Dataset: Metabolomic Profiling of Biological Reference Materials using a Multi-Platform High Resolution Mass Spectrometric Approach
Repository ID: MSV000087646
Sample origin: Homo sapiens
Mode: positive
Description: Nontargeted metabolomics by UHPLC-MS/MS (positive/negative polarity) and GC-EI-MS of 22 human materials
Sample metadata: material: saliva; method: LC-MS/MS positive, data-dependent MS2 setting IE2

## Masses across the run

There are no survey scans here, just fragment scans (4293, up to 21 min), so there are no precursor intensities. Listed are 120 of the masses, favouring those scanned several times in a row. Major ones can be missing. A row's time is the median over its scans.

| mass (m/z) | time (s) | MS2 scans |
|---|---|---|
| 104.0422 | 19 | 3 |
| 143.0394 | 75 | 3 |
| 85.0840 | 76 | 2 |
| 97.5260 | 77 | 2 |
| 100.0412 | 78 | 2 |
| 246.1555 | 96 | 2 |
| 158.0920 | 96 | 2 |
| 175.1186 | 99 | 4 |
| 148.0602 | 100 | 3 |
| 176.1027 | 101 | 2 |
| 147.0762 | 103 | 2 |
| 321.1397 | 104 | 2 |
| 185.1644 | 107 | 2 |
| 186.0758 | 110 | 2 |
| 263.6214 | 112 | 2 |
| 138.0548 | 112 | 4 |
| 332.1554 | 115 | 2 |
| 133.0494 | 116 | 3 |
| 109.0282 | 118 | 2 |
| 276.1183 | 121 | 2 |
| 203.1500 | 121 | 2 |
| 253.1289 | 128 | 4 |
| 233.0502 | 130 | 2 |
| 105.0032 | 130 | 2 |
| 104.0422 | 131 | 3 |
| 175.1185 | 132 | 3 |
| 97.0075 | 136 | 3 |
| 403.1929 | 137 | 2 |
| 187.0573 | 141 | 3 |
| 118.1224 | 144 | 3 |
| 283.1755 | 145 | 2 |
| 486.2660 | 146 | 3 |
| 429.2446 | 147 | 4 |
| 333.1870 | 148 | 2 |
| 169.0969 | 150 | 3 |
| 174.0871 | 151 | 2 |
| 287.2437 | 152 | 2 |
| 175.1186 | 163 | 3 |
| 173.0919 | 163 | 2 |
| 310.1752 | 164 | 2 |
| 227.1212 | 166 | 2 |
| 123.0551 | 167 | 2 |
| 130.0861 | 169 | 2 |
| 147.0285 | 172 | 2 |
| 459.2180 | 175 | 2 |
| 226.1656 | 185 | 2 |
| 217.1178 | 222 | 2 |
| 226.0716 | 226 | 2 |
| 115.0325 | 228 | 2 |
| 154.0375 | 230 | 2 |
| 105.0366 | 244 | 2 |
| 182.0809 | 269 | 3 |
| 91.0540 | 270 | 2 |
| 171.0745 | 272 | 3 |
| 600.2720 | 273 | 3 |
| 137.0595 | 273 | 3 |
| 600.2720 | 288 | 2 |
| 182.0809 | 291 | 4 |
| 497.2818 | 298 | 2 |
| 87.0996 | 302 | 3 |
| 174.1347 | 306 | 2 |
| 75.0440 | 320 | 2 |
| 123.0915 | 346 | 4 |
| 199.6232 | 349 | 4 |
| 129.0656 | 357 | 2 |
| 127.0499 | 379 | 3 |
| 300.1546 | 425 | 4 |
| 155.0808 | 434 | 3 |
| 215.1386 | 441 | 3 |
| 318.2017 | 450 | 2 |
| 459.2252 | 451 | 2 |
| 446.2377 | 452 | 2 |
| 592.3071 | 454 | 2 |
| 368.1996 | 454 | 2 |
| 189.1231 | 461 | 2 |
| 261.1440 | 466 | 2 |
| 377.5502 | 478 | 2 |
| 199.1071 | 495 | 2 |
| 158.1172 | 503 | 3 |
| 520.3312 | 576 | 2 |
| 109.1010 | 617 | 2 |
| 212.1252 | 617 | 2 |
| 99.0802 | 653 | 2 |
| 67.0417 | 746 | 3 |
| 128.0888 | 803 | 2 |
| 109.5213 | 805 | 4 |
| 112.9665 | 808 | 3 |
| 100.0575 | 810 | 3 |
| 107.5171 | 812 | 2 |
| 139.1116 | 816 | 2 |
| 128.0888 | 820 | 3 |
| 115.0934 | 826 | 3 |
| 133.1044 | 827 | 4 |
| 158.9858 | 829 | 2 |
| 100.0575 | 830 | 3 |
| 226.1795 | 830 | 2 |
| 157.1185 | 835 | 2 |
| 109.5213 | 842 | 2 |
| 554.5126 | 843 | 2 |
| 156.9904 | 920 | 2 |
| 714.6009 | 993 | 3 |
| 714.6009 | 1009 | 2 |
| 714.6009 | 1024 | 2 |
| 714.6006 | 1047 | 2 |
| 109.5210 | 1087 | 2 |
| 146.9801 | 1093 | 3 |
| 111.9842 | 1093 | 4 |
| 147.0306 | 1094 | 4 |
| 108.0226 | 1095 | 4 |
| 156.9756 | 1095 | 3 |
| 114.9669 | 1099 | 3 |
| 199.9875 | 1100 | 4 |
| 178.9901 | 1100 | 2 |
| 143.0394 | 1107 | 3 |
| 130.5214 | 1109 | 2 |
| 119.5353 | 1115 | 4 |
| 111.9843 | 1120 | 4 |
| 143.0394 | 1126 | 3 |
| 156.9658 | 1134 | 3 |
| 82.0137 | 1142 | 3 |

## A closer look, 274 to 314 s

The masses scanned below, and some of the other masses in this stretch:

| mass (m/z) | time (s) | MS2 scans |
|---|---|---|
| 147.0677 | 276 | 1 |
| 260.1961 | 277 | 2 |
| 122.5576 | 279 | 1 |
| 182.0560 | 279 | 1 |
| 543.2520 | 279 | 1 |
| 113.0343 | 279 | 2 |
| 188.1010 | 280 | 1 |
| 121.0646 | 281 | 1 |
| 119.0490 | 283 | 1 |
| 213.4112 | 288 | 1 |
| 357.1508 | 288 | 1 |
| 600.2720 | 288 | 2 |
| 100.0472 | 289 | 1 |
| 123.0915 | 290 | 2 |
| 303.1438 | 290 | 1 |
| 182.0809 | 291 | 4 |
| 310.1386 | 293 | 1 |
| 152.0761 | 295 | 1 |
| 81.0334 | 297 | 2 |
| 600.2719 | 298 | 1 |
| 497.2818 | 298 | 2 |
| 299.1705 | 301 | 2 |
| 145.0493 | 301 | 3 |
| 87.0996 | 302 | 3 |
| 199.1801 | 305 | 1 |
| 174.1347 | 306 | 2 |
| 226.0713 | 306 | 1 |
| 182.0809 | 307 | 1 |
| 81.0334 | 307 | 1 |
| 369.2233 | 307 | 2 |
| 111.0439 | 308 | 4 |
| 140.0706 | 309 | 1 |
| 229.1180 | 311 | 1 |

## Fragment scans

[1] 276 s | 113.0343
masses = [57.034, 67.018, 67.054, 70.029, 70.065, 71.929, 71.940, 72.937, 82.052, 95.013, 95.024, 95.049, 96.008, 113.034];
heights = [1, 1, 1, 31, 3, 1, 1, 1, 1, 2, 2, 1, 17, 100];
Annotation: Uracil, C4H4N2O2, [M+H]+, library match (level 2). SMILES O=c1cc[nH]c(=O)[nH]1.
Peak formulas, by exact mass: 113.034 C4H5N2O2+ precursor; 96.008 C4H2NO2+ (loss of NH3); 95.024 C4H3N2O+ (loss of H2O); 70.029 C3H4NO+ (loss of HNCO)

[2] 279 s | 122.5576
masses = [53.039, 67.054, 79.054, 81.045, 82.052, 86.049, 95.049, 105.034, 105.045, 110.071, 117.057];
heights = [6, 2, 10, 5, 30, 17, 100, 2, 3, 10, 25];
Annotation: No annotation.

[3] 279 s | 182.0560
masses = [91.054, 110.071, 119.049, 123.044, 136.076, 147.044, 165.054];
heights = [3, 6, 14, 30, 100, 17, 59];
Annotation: Small ions: 123.044 C7H7O2+, 110.071 C5H8N3+.

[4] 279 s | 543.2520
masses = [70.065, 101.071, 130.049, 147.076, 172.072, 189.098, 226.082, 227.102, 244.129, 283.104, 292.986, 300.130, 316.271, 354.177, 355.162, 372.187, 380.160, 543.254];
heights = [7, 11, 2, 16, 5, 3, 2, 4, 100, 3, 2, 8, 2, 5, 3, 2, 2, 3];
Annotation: Small ions: 147.076 C5H11N2O3+, 101.071 C4H9N2O+, 70.065 C4H8N+.

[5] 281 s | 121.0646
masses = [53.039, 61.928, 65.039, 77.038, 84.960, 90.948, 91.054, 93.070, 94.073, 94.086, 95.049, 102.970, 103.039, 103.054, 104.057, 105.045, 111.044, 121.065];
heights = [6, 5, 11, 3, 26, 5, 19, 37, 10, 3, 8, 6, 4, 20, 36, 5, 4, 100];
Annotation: Composition C8H9O+; not identified further. This scan alone may not settle the call.
Peak formulas, by exact mass: 121.065 C8H9O+ precursor; 103.054 C8H7+ (loss of H2O); 95.049 C6H7O+ (loss of C2H2); 93.070 C7H9+ (loss of CO); 91.054 C7H7+ (loss of CH2O); 77.038 C6H5+ (loss of C2H4O); 65.039 C5H5+ (loss of C3H4O); 53.039 C4H5+ (loss of C4H4O)

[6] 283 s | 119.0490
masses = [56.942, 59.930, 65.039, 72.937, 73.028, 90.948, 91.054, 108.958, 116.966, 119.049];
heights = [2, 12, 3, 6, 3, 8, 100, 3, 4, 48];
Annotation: Composition C8H7O+; not identified further. May be an in-source fragment.
Peak formulas, by exact mass: 119.049 C8H7O+ precursor; 91.054 C7H7+ (loss of CO)

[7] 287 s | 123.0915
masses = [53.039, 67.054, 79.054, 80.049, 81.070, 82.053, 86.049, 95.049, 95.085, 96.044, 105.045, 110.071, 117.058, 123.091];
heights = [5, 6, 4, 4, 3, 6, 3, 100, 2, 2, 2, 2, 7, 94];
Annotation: Likely formula C7H10N2 ([M+H]+, ion C7H11N2+).

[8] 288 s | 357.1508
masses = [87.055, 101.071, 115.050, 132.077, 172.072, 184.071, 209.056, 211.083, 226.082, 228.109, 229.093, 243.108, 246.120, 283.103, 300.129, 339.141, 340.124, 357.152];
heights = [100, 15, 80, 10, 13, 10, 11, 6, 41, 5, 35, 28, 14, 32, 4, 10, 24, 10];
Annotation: Formula candidates: C13H21N6O6+, score 0.79. Top candidate: [M+H]+ of C13H20N6O6. Under C13H21N6O6+: assigned product ions: 340.124 C13H18N5O6+, 339.141 C13H19N6O5+, 300.129 C11H18N5O5+, 283.103 C11H15N4O5+, 246.120 C8H16N5O4+, 243.108 C9H15N4O4+, 229.093 C8H13N4O4+, 228.109 C8H14N5O3+, 226.082 C9H12N3O4+, 211.083 C8H11N4O3+, 209.056 C9H9N2O4+, 184.071 C7H10N3O3+, 172.072 C6H10N3O3+, 132.077 C4H10N3O2+, 115.050 C4H7N2O2+, 101.071 C4H9N2O+, 87.055 C3H7N2O+. Neutral losses: NH3 to 340.124.

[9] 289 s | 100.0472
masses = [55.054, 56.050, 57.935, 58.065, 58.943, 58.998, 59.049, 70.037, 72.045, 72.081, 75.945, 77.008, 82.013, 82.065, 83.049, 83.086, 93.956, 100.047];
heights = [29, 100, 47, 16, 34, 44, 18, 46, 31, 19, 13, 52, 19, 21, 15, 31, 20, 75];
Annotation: Best ion formula, uncertain: C5H7O2+. What was isolated is the M+1 isotope of that ion.

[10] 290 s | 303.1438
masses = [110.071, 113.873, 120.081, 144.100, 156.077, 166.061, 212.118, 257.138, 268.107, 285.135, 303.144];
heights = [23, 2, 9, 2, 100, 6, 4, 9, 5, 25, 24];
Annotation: [M+H]+ of C15H18N4O3; a weak lead is Phe-his, NC(Cc1ccccc1)C(=O)NC(Cc1cnc[nH]1)C(=O)O or something close to it.
Peak formulas, by exact mass: 303.144 C15H19N4O3+ precursor; 285.135 C15H17N4O2+ (loss of H2O); 268.107 C15H14N3O2+ (loss of H2O + NH3); 257.138 C14H17N4O+ (loss of CH2O2); 166.061 C7H8N3O2+ (loss of C8H11NO); 156.077 C6H10N3O2+ (loss of C9H9NO); 120.081 C8H10N+ (loss of C7H9N3O3); 110.071 C5H8N3+ (loss of C10H11NO3)

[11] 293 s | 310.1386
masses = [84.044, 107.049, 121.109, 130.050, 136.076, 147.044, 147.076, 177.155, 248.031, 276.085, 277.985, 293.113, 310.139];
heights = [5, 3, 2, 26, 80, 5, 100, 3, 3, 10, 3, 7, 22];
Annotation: Likely tyrosylglutamine, NC(=O)CCC(NC(=O)C(N)Cc1ccc(O)cc1)C(=O)O or a close isomer (C14H19N3O5, [M+H]+).
Peak formulas, by exact mass: 310.139 C14H20N3O5+ precursor; 293.113 C14H17N2O5+ (loss of NH3); 147.076 C5H11N2O3+ (loss of C9H9NO2); 147.044 C9H7O2+ (loss of C5H13N3O3); 136.076 C8H10NO+ (loss of C6H10N2O4); 130.050 C5H8NO3+ (loss of C9H12N2O2); 84.044 C4H6NO+

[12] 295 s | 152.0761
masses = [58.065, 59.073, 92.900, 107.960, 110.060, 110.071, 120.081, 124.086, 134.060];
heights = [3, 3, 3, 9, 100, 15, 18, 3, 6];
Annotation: No confident match or formula.

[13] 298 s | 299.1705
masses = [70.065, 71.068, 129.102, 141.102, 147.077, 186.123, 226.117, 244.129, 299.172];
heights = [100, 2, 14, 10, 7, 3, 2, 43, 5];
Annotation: Formula candidates: C13H23N4O4+, score 0.77. Top candidate: [M+H]+ of C13H22N4O4. Under C13H23N4O4+: fragment formulas: 244.129 C10H18N3O4+, 147.077 C5H11N2O3+, 141.102 C7H13N2O+, 129.102 C6H13N2O+, 70.065 C4H8N+.

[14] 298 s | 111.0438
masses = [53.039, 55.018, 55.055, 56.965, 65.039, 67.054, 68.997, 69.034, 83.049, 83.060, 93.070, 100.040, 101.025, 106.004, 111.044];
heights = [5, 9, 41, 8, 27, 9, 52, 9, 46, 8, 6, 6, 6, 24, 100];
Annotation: Composition C6H7O2+; not identified further.
Chance of each structure for C6H6O2 [M+H]+: 33% Resorcinol, Oc1cccc(O)c1; 5% Hydroquinone, Oc1ccc(O)cc1; 62% other
Peak formulas, by exact mass: 111.044 C6H7O2+ precursor; 83.049 C5H7O+ (loss of CO); 69.034 C4H5O+ (loss of C2H2O); 68.997 C3HO2+ (loss of C3H6); 67.054 C5H7+ (loss of CO2); 65.039 C5H5+ (loss of CH2O2); 55.055 C4H7+ (loss of C2O2); 55.018 C3H3O+ (loss of C3H4O); 53.039 C4H5+ (loss of C2H2O2)

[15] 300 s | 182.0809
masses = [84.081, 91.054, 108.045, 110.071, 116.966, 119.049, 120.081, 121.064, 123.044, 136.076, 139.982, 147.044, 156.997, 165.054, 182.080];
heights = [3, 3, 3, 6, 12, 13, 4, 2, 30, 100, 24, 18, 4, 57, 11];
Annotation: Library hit: Tyrosine; C9H11NO3; [M+H]+; NC(Cc1ccc(O)cc1)C(=O)O.
Peak formulas, by exact mass: 182.080 C9H12NO3+ precursor; 165.054 C9H9O3+ (loss of NH3); 147.044 C9H7O2+ (loss of H2O + NH3); 136.076 C8H10NO+ (loss of CH2O2); 123.044 C7H7O2+ (loss of C2H5NO); 121.064 C8H9O+ (loss of CH3NO2); 119.049 C8H7O+ (loss of CH5NO2); 91.054 C7H7+ (loss of C2H5NO3)

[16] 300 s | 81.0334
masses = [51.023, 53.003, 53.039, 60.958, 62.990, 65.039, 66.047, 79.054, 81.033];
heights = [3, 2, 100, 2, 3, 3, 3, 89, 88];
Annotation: Composition C5H5O+; not identified further.
Peak formulas, by exact mass: 81.033 C5H5O+ precursor; 53.039 C4H5+ (loss of CO)

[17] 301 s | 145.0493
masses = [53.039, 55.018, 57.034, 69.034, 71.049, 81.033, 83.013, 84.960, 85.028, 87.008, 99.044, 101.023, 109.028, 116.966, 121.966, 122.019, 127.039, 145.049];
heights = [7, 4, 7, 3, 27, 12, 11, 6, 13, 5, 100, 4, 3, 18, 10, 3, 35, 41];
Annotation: Composition C6H9O4+; not identified further.
Peak formulas, by exact mass: 145.049 C6H9O4+ precursor; 127.039 C6H7O3+ (loss of H2O); 101.023 C4H5O3+ (loss of C2H4O); 99.044 C5H7O2+ (loss of CH2O2); 87.008 C3H3O3+ (loss of C3H6O); 85.028 C4H5O2+ (loss of C2H4O2); 83.013 C4H3O2+ (loss of C2H6O2); 81.033 C5H5O+ (loss of CH2O2 + H2O); 71.049 C4H7O+ (loss of C2H2O3); 57.034 C3H5O+ (loss of C3H4O3); 53.039 C4H5+ (loss of C2H4O4)

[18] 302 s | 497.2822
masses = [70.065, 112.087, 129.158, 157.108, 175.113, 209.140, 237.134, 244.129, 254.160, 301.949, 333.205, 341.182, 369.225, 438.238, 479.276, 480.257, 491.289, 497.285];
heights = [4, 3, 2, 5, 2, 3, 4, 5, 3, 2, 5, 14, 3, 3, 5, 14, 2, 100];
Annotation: Likely formula C21H36N8O6 ([M+H]+, ion C21H37N8O6+). Likely class: Polypeptides.
Chance of each structure for C21H36N8O6 [M+H]+: 11% N=C(N)NCCCC(N)C(=O)N1CCCC1C(=O)N1CCCC1C(=O)NC(CCC(N)=O)C(=O)O (in silico); 89% other
Peak formulas, by exact mass: 497.285 C21H37N8O6+ precursor; 480.257 C21H34N7O6+ (loss of NH3); 341.182 C15H25N4O5+ (loss of C6H12N4O); 209.140 C10H17N4O+; 157.108 C6H13N4O+; 112.087 C5H10N3+; 70.065 C4H8N+

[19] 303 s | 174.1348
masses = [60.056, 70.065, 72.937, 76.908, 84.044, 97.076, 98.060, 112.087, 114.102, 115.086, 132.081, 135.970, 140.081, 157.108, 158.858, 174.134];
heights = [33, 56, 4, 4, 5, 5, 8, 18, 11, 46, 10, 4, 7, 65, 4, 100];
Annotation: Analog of Arginine (N=C(N)NCCCC(N)C(=O)O); mass difference -0.9840, +HN -O. Likely C6H15N5O, observed as [M+H]+. Reads as O replaced by NH (such as acid to amide). The link is tentative.
Peak formulas, by exact mass: 174.134 C6H16N5O+ precursor; 157.108 C6H13N4O+ (loss of NH3); 115.086 C5H11N2O+ (loss of CH5N3); 114.102 C5H12N3+ (loss of CH4N2O); 112.087 C5H10N3+ (loss of CH6N2O); 97.076 C5H9N2+ (loss of CH7N3O); 70.065 C4H8N+ (loss of C2H8N4O)

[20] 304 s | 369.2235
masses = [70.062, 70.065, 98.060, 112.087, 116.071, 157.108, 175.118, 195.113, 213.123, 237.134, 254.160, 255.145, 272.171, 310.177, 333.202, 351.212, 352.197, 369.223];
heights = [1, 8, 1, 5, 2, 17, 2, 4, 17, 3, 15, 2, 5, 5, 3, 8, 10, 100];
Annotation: Composition C16H29N6O4+; not identified further.
Peak formulas, by exact mass: 369.223 C16H29N6O4+ precursor; 352.197 C16H26N5O4+ (loss of NH3); 351.212 C16H27N6O3+ (loss of H2O); 333.202 C16H25N6O2+ (loss of 2 H2O); 310.177 C15H24N3O4+ (loss of CH5N3); 272.171 C11H22N5O3+ (loss of C5H7NO); 255.145 C11H19N4O3+ (loss of C5H10N2O); 254.160 C11H20N5O2+ (loss of C5H9NO2); 237.134 C11H17N4O2+ (loss of C5H12N2O2); 213.123 C10H17N2O3+ (loss of C6H12N4O); 195.113 C10H15N2O2+ (loss of C6H14N4O2); 175.118 C6H15N4O2+ (loss of C10H14N2O2); 157.108 C6H13N4O+; 116.071 C5H10NO2+; 112.087 C5H10N3+; 98.060 C5H8NO+; 70.065 C4H8N+

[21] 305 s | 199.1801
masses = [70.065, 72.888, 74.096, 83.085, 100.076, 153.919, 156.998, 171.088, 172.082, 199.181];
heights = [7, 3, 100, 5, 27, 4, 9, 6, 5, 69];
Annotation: Likely formula C11H22N2O ([M+H]+, ion C11H23N2O+). Likely class: Organic carbonic acids and derivatives.
Chance of each structure for C11H22N2O [M+H]+: 20% 3-cyclohexyl-1,1-diethylurea, CCN(CC)C(=O)NC1CCCCC1; 80% other
Peak formulas, by exact mass: 199.181 C11H23N2O+ precursor; 100.076 C5H10NO+ (loss of C6H13N); 83.085 C6H11+ (loss of C5H12N2O); 74.096 C4H12N+ (loss of C7H11NO); 70.065 C4H8N+ (loss of C7H15NO)

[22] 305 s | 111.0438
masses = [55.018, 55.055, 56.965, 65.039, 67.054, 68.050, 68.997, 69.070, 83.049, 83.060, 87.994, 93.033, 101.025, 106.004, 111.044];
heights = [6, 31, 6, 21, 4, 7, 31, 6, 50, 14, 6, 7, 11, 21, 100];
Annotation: Composition C6H7O2+; not identified further.
Chance of each structure for C6H6O2 [M+H]+: 33% Resorcinol, Oc1cccc(O)c1; 5% Hydroquinone, Oc1ccc(O)cc1; 62% other
Peak formulas, by exact mass: 111.044 C6H7O2+ precursor; 93.033 C6H5O+ (loss of H2O); 83.049 C5H7O+ (loss of CO); 68.997 C3HO2+ (loss of C3H6); 67.054 C5H7+ (loss of CO2); 65.039 C5H5+ (loss of CH2O2); 55.055 C4H7+ (loss of C2O2); 55.018 C3H3O+ (loss of C3H4O)

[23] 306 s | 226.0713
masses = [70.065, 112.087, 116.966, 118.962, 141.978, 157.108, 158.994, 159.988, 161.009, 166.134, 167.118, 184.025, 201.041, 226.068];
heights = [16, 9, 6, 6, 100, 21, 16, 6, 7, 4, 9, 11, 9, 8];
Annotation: Formula candidates: C11H16NS2+, score 0.11. Neutral losses: C3H6 to 184.025. Small ions: 70.065 C4H8N+. Commonly read as 70.065 (proline immonium), though other structures fit.

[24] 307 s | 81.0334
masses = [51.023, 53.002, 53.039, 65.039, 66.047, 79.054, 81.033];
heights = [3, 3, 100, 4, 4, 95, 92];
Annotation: Composition C5H5O+; not identified further.
Peak formulas, by exact mass: 81.033 C5H5O+ precursor; 53.039 C4H5+ (loss of CO)

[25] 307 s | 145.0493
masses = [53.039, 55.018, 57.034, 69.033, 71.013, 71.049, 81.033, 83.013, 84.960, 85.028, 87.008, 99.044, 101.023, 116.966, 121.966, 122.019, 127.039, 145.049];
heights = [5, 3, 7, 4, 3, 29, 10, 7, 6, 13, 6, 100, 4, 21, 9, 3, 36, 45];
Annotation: Composition C6H9O4+; not identified further.
Peak formulas, by exact mass: 145.049 C6H9O4+ precursor; 127.039 C6H7O3+ (loss of H2O); 101.023 C4H5O3+ (loss of C2H4O); 99.044 C5H7O2+ (loss of CH2O2); 87.008 C3H3O3+ (loss of C3H6O); 85.028 C4H5O2+ (loss of C2H4O2); 83.013 C4H3O2+ (loss of C2H6O2); 81.033 C5H5O+ (loss of CH2O2 + H2O); 71.049 C4H7O+ (loss of C2H2O3); 57.034 C3H5O+ (loss of C3H4O3); 53.039 C4H5+ (loss of C2H4O4)

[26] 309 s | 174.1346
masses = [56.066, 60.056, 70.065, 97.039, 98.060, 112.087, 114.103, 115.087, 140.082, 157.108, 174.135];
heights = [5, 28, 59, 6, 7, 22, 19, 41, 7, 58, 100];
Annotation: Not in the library, but it fragments like Arginine (N=C(N)NCCCC(N)C(=O)O) offset by -0.9840 = +HN -O. Formula C6H15N5O, [M+H]+. Probably O replaced by NH (such as acid to amide); the site is not known. The scaffold is a hypothesis.
Peak formulas, by exact mass: 174.135 C6H16N5O+ precursor; 157.108 C6H13N4O+ (loss of NH3); 115.087 C5H11N2O+ (loss of CH5N3); 114.103 C5H12N3+ (loss of CH4N2O); 112.087 C5H10N3+ (loss of CH6N2O); 70.065 C4H8N+ (loss of C2H8N4O)

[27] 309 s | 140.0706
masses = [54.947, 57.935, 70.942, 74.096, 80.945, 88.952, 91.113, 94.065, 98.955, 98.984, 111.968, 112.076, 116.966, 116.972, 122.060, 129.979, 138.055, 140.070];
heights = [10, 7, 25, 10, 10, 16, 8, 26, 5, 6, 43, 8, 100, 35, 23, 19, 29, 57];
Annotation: Composition C7H10NO2+; not identified further. Some main peaks are unassigned, so the spectrum may be mixed.

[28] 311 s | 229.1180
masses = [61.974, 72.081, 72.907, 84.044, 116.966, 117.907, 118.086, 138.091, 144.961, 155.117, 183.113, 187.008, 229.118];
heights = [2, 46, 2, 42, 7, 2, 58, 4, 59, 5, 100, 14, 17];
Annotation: Composition C10H17N2O4+; not identified further.
Chance of each structure: 18% H-glu-val-oh, CC(C)C(NC(=O)C(N)CCC(=O)O)C(=O)O as [M+H-H2O]+; 15% Pyroglutamylvaline, CC(C)C(NC(=O)C1CCC(=O)N1)C(=O)O as [M+H]+; 67% other
Peak formulas, by exact mass: 229.118 C10H17N2O4+ precursor; 183.113 C9H15N2O2+ (loss of CH2O2); 155.117 C8H15N2O+ (loss of C2H2O3); 118.086 C5H12NO2+ (loss of C5H5NO2); 84.044 C4H6NO+ (loss of C6H11NO3); 72.081 C4H10N+ (loss of C6H7NO4)

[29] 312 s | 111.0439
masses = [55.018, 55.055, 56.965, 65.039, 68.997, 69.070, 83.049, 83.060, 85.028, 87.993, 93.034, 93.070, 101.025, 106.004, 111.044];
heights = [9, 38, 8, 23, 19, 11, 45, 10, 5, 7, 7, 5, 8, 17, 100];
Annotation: Composition C6H7O2+; not identified further.
Chance of each structure for C6H6O2 [M+H]+: 33% Resorcinol, Oc1cccc(O)c1; 5% Hydroquinone, Oc1ccc(O)cc1; 62% other
Peak formulas, by exact mass: 111.044 C6H7O2+ precursor; 93.034 C6H5O+ (loss of H2O); 85.028 C4H5O2+ (loss of C2H2); 83.049 C5H7O+ (loss of CO); 68.997 C3HO2+ (loss of C3H6); 65.039 C5H5+ (loss of CH2O2); 55.055 C4H7+ (loss of C2O2); 55.018 C3H3O+ (loss of C3H4O)

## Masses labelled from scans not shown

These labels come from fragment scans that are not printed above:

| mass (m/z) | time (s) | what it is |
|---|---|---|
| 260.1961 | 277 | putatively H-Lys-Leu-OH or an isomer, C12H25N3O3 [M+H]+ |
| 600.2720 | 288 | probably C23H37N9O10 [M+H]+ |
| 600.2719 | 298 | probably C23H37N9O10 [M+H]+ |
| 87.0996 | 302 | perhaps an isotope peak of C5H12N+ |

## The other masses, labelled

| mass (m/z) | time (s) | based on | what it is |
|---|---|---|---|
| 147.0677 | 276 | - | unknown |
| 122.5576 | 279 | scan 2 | unknown |
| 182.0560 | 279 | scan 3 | unknown |
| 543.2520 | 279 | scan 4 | unknown |
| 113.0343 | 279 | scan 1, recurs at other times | putatively Uracil, C4H4N2O2 [M+H]+ (perhaps background, or a peak's tail) |
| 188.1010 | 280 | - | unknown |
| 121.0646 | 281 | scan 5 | probably C8H9O+ |
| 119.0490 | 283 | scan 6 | C8H7O+ |
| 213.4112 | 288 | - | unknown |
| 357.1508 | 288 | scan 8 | unknown |
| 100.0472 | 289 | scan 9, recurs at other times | perhaps an isotope peak of C5H7O2+ (perhaps background, or a peak's tail) |
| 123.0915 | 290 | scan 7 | probably C7H10N2 [M+H]+ |
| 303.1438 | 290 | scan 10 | tentatively Phe-his or an isomer, C15H18N4O3 [M+H]+ |
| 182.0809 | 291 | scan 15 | putatively Tyrosine, C9H11NO3 [M+H]+ |
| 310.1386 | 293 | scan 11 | likely tyrosylglutamine or an isomer, C14H19N3O5 [M+H]+ |
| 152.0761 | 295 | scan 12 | unknown |
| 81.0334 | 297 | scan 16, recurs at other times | C5H5O+ (perhaps background, or a peak's tail) |
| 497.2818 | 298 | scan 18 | probably C21H36N8O6 [M+H]+ |
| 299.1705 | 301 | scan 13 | unknown |
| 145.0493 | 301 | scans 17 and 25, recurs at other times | C6H9O4+ (perhaps background, or a peak's tail) |
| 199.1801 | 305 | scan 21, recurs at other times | probably C11H22N2O [M+H]+ (perhaps background, or a peak's tail) |
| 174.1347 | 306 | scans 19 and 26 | probably C6H15N5O [M+H]+ |
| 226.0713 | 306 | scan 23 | unknown |
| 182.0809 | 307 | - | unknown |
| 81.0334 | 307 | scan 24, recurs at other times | C5H5O+ (perhaps background, or a peak's tail) |
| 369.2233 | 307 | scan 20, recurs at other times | C16H29N6O4+ (perhaps background, or a peak's tail) |
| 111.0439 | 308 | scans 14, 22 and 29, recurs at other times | C6H7O2+ (perhaps background, or a peak's tail) |
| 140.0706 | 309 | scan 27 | probably C7H10NO2+ (the spectrum may be mixed) |
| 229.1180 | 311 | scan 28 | C10H17N2O4+ |